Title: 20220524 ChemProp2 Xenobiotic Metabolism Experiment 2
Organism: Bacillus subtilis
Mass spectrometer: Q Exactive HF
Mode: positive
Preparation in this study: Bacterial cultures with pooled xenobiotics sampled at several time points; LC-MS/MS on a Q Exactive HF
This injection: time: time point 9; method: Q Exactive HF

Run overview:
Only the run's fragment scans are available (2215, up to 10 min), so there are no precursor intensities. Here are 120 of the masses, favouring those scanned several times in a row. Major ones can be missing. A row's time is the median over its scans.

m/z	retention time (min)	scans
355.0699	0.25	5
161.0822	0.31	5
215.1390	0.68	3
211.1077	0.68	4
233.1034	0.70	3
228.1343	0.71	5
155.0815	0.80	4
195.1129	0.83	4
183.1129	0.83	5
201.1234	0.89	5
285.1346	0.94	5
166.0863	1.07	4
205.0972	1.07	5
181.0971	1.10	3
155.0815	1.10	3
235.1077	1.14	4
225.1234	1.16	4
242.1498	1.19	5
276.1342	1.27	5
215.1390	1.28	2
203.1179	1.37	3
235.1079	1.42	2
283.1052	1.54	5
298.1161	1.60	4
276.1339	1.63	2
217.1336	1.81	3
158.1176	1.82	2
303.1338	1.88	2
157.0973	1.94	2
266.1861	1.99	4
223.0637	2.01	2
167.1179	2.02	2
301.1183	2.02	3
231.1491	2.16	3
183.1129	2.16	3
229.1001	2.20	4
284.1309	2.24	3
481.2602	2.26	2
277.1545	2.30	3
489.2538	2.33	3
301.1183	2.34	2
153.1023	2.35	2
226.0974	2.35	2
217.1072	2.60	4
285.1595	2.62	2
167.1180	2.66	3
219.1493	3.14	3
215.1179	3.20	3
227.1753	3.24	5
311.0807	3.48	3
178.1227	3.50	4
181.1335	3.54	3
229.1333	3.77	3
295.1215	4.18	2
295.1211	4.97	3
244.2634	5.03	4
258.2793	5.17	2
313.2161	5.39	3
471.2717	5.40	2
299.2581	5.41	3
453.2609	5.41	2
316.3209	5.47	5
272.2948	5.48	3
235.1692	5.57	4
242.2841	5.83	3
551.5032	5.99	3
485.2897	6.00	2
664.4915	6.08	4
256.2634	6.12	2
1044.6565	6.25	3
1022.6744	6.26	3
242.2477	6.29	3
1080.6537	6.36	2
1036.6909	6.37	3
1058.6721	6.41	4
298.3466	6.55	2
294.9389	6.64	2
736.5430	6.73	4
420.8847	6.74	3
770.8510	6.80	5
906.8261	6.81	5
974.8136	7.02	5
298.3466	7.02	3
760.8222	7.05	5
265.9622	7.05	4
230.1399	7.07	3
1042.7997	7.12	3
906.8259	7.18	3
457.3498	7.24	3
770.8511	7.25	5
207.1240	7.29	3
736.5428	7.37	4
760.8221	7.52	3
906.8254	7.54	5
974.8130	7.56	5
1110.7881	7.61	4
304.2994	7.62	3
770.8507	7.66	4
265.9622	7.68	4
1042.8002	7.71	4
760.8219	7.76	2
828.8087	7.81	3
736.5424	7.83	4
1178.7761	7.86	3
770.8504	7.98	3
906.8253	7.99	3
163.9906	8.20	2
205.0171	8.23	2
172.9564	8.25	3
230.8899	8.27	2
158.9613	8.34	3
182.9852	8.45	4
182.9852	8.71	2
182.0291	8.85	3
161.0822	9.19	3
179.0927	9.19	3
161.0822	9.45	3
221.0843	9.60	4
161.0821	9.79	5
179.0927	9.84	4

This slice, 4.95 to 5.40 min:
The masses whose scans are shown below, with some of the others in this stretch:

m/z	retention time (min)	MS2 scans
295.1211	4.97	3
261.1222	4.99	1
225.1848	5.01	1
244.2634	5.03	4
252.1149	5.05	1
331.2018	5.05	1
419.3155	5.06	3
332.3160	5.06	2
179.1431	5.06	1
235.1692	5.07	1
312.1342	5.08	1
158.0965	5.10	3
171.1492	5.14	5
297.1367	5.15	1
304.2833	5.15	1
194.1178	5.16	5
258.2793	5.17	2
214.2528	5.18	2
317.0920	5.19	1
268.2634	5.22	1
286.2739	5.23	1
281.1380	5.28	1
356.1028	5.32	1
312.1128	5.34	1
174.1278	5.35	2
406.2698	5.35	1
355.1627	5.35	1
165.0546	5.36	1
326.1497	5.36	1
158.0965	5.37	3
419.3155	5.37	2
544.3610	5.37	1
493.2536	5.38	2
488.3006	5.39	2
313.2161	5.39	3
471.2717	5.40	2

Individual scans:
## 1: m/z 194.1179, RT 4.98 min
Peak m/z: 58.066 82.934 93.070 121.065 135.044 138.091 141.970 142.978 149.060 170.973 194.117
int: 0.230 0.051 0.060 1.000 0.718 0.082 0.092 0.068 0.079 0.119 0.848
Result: C11H16NO2+; most likely C11H15NO2 as [M+H]+. No structure assigned. Estimated probability 0.73.
Peaks: 194.117 = precursor | 149.060 = C9H9O2+ (loss of C2H7N) | 138.091 = C8H12NO+ (loss of C3H4O) | 135.044 = C8H7O2+ (loss of C3H9N) | 121.065 = C8H9O+ (loss of C3H7NO) | 93.070 = C7H9+ (loss of C4H7NO2) | 58.066 = C3H8N+ (loss of C8H8O2)

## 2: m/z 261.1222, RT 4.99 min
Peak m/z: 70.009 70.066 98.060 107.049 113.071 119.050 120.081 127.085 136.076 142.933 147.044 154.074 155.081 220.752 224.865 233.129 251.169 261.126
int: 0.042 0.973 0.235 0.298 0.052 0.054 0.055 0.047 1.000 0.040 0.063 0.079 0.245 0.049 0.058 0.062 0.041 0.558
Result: Fragments with one fitting formula: 155.081 C7H11N2O2+, 136.076 C8H10NO+, 120.081 C8H10N+, 113.071 C5H9N2O+, 107.049 C7H7O+, 98.060 C5H8NO+. Commonly read as 136.076 (tyrosine immonium), though other structures fit.

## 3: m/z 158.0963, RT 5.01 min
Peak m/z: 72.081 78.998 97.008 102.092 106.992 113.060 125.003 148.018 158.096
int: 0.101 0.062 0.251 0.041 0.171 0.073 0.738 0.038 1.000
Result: Unknown.

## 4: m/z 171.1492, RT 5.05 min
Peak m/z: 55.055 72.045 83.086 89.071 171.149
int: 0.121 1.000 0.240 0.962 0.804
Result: C9H19N2O+; most likely C9H18N2O as [M+H]+. No structure assigned. Estimated probability 0.89.
Possible structures for C9H18N2O [M+H]+ (probability): 3-Cyclohexyl-1,1-dimethylurea, CN(C)C(=O)NC1CCCCC1: 28% | not listed: 72%
Peaks: 171.149 = precursor | 89.071 = C3H9N2O+ (loss of C6H10) | 83.086 = C6H11+ (loss of C3H8N2O) | 72.045 = C3H6NO+ (loss of C6H13N) | 55.055 = C4H7+ (loss of C5H12N2O)

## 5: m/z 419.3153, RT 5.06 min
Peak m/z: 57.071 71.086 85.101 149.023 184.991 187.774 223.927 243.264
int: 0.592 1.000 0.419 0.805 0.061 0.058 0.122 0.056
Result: C26H43O4+; most likely C26H42O4 as [M+H]+. No structure assigned. Estimated probability 0.97. Likely class: Benzene and substituted derivatives.
Peaks: 149.023 = C8H5O3+ | 85.101 = C6H13+ | 71.086 = C5H11+ | 57.071 = C4H9+

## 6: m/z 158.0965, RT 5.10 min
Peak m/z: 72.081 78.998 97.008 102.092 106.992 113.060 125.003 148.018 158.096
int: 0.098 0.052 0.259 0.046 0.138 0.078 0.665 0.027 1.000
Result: Best ion formula, uncertain: C11H12N+. Possibly formed in the source. Some main peaks are unassigned, so the spectrum may be mixed.

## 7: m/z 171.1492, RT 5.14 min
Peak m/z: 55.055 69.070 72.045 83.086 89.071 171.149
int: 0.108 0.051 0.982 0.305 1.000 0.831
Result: C9H19N2O+; most likely C9H18N2O as [M+H]+. No structure assigned. Estimated probability 0.90.
Possible structures for C9H18N2O [M+H]+ (probability): 3-Cyclohexyl-1,1-dimethylurea, CN(C)C(=O)NC1CCCCC1: 28% | not listed: 72%
Peaks: 171.149 = precursor | 89.071 = C3H9N2O+ (loss of C6H10) | 83.086 = C6H11+ (loss of C3H8N2O) | 72.045 = C3H6NO+ (loss of C6H13N) | 69.070 = C5H9+ (loss of C4H10N2O) | 55.055 = C4H7+ (loss of C5H12N2O)

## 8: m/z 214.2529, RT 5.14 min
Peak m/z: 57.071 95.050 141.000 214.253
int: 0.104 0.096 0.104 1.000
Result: The ion is C14H32N+.

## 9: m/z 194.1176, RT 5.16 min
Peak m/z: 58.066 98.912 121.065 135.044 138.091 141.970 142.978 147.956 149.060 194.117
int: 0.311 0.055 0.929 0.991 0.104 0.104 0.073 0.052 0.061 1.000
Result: C11H16NO2+; most likely C11H15NO2 as [M+H]+. No structure assigned. Estimated probability 0.73.
Peaks: 194.117 = precursor | 149.060 = C9H9O2+ (loss of C2H7N) | 138.091 = C8H12NO+ (loss of C3H4O) | 135.044 = C8H7O2+ (loss of C3H9N) | 121.065 = C8H9O+ (loss of C3H7NO) | 58.066 = C3H8N+ (loss of C8H8O2)

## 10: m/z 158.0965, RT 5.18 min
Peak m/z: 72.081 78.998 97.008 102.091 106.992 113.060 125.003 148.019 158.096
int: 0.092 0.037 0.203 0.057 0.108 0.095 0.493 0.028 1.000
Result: Not annotated.

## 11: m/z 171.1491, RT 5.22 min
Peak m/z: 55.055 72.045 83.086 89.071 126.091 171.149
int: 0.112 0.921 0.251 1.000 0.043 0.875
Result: C9H19N2O+; most likely C9H18N2O as [M+H]+. No structure assigned. Estimated probability 0.90.
Possible structures for C9H18N2O [M+H]+ (probability): 3-Cyclohexyl-1,1-dimethylurea, CN(C)C(=O)NC1CCCCC1: 28% | not listed: 72%
Peaks: 171.149 = precursor | 126.091 = C7H12NO+ (loss of C2H7N) | 89.071 = C3H9N2O+ (loss of C6H10) | 83.086 = C6H11+ (loss of C3H8N2O) | 72.045 = C3H6NO+ (loss of C6H13N) | 55.055 = C4H7+ (loss of C5H12N2O)

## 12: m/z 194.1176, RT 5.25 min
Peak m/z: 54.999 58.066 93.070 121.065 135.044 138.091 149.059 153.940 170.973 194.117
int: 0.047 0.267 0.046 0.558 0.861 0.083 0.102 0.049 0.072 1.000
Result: C11H16NO2+; most likely C11H15NO2 as [M+H]+. No structure assigned. Estimated probability 0.72.
Peaks: 194.117 = precursor | 149.059 = C9H9O2+ (loss of C2H7N) | 138.091 = C8H12NO+ (loss of C3H4O) | 135.044 = C8H7O2+ (loss of C3H9N) | 121.065 = C8H9O+ (loss of C3H7NO) | 93.070 = C7H9+ (loss of C4H7NO2) | 58.066 = C3H8N+ (loss of C8H8O2)

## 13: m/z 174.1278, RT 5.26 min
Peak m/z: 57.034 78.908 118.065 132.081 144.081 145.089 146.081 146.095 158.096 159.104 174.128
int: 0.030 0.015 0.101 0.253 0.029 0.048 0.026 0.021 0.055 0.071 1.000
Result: Likely 2,2,4-Trimethyl-1,2-dihydroquinoline, CC1=CC(C)(C)Nc2ccccc21 (C12H15N, [M+H]+). Estimated probability 0.85. Likely class: Quinolines and derivatives.
Possible structures for C12H15N [M+H]+ (probability): 2,2,4-Trimethyl-1,2-dihydroquinoline, CC1=CC(C)(C)Nc2ccccc21: 85% | not listed: 15%
Peaks: 174.128 = precursor | 159.104 = C11H13N+• | 158.096 = C11H12N+ (loss of CH4) | 145.089 = C10H11N+• | 144.081 = C10H10N+ (loss of C2H6) | 132.081 = C9H10N+ (loss of C3H6) | 118.065 = C8H8N+ (loss of C4H8)

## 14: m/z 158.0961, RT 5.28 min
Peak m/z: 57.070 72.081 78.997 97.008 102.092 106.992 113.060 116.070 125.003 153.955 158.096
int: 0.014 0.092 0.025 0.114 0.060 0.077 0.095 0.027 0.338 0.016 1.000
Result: Best ion formula, uncertain: C11H12N+. Possibly formed in the source.

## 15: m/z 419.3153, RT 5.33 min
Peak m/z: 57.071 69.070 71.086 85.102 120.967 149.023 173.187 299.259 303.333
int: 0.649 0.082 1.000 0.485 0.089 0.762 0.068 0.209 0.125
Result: C26H43O4+; most likely C26H42O4 as [M+H]+. No structure assigned. Estimated probability 0.96. Likely class: Benzene and substituted derivatives.
Peaks: 299.259 = C18H35O3+ (loss of C8H8O) | 149.023 = C8H5O3+ | 85.102 = C6H13+ | 71.086 = C5H11+ | 69.070 = C5H9+ | 57.071 = C4H9+

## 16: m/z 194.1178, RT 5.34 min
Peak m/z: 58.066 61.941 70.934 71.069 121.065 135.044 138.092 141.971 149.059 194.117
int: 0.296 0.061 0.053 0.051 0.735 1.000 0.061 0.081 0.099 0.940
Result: C11H16NO2+; most likely C11H15NO2 as [M+H]+. No structure assigned. Estimated probability 0.72.
Peaks: 194.117 = precursor | 149.059 = C9H9O2+ (loss of C2H7N) | 138.092 = C8H12NO+ (loss of C3H4O) | 135.044 = C8H7O2+ (loss of C3H9N) | 121.065 = C8H9O+ (loss of C3H7NO) | 58.066 = C3H8N+ (loss of C8H8O2)

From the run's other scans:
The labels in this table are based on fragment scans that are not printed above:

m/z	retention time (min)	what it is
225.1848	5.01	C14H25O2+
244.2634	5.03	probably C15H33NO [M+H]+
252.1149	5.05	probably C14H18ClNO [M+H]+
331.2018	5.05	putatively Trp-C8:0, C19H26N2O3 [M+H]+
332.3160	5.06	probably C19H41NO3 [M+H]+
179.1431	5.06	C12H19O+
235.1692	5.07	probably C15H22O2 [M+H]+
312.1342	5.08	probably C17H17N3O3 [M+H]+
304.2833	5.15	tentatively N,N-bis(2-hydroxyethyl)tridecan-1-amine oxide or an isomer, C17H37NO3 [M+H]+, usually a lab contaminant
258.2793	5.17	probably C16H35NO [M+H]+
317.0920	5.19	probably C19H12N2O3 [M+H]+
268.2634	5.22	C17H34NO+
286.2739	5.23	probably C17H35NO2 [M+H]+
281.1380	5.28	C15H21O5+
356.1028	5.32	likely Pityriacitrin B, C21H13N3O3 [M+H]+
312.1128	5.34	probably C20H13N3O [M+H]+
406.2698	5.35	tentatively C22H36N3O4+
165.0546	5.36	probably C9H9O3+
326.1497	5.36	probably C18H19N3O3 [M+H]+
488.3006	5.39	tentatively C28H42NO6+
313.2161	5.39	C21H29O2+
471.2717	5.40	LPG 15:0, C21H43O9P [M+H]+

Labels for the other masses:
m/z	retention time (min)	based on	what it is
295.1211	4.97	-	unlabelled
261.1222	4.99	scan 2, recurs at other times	unlabelled (perhaps background, or a peak's tail)
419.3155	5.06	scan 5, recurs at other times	probably C26H42O4 [M+H]+ (perhaps background, or a peak's tail)
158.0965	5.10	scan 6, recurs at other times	tentatively C11H12N+ (the spectrum may be mixed) (perhaps background, or a peak's tail)
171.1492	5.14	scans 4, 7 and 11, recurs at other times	probably C9H18N2O [M+H]+ (perhaps background, or a peak's tail)
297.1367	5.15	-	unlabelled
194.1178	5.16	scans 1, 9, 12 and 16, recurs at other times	probably C11H15NO2 [M+H]+ (perhaps background, or a peak's tail)
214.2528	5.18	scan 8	probably C14H32N+
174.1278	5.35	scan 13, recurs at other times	likely 2,2,4-Trimethyl-1,2-dihydroquinoline, C12H15N [M+H]+, usually a lab contaminant (perhaps background, or a peak's tail)
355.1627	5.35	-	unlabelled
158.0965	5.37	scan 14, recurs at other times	tentatively C11H12N+ (perhaps background, or a peak's tail)
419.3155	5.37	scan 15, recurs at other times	probably C26H42O4 [M+H]+ (perhaps background, or a peak's tail)
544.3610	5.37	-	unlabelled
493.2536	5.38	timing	probably [M+Na]+ of the molecule that gives 471.2717 (LPG 15:0)

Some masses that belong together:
- At 5.40 min, 2 masses probably come from one molecule, LPG 15:0 (C21H43O9P): 471.2717 [M+H]+ and 493.2536 [M+Na]+.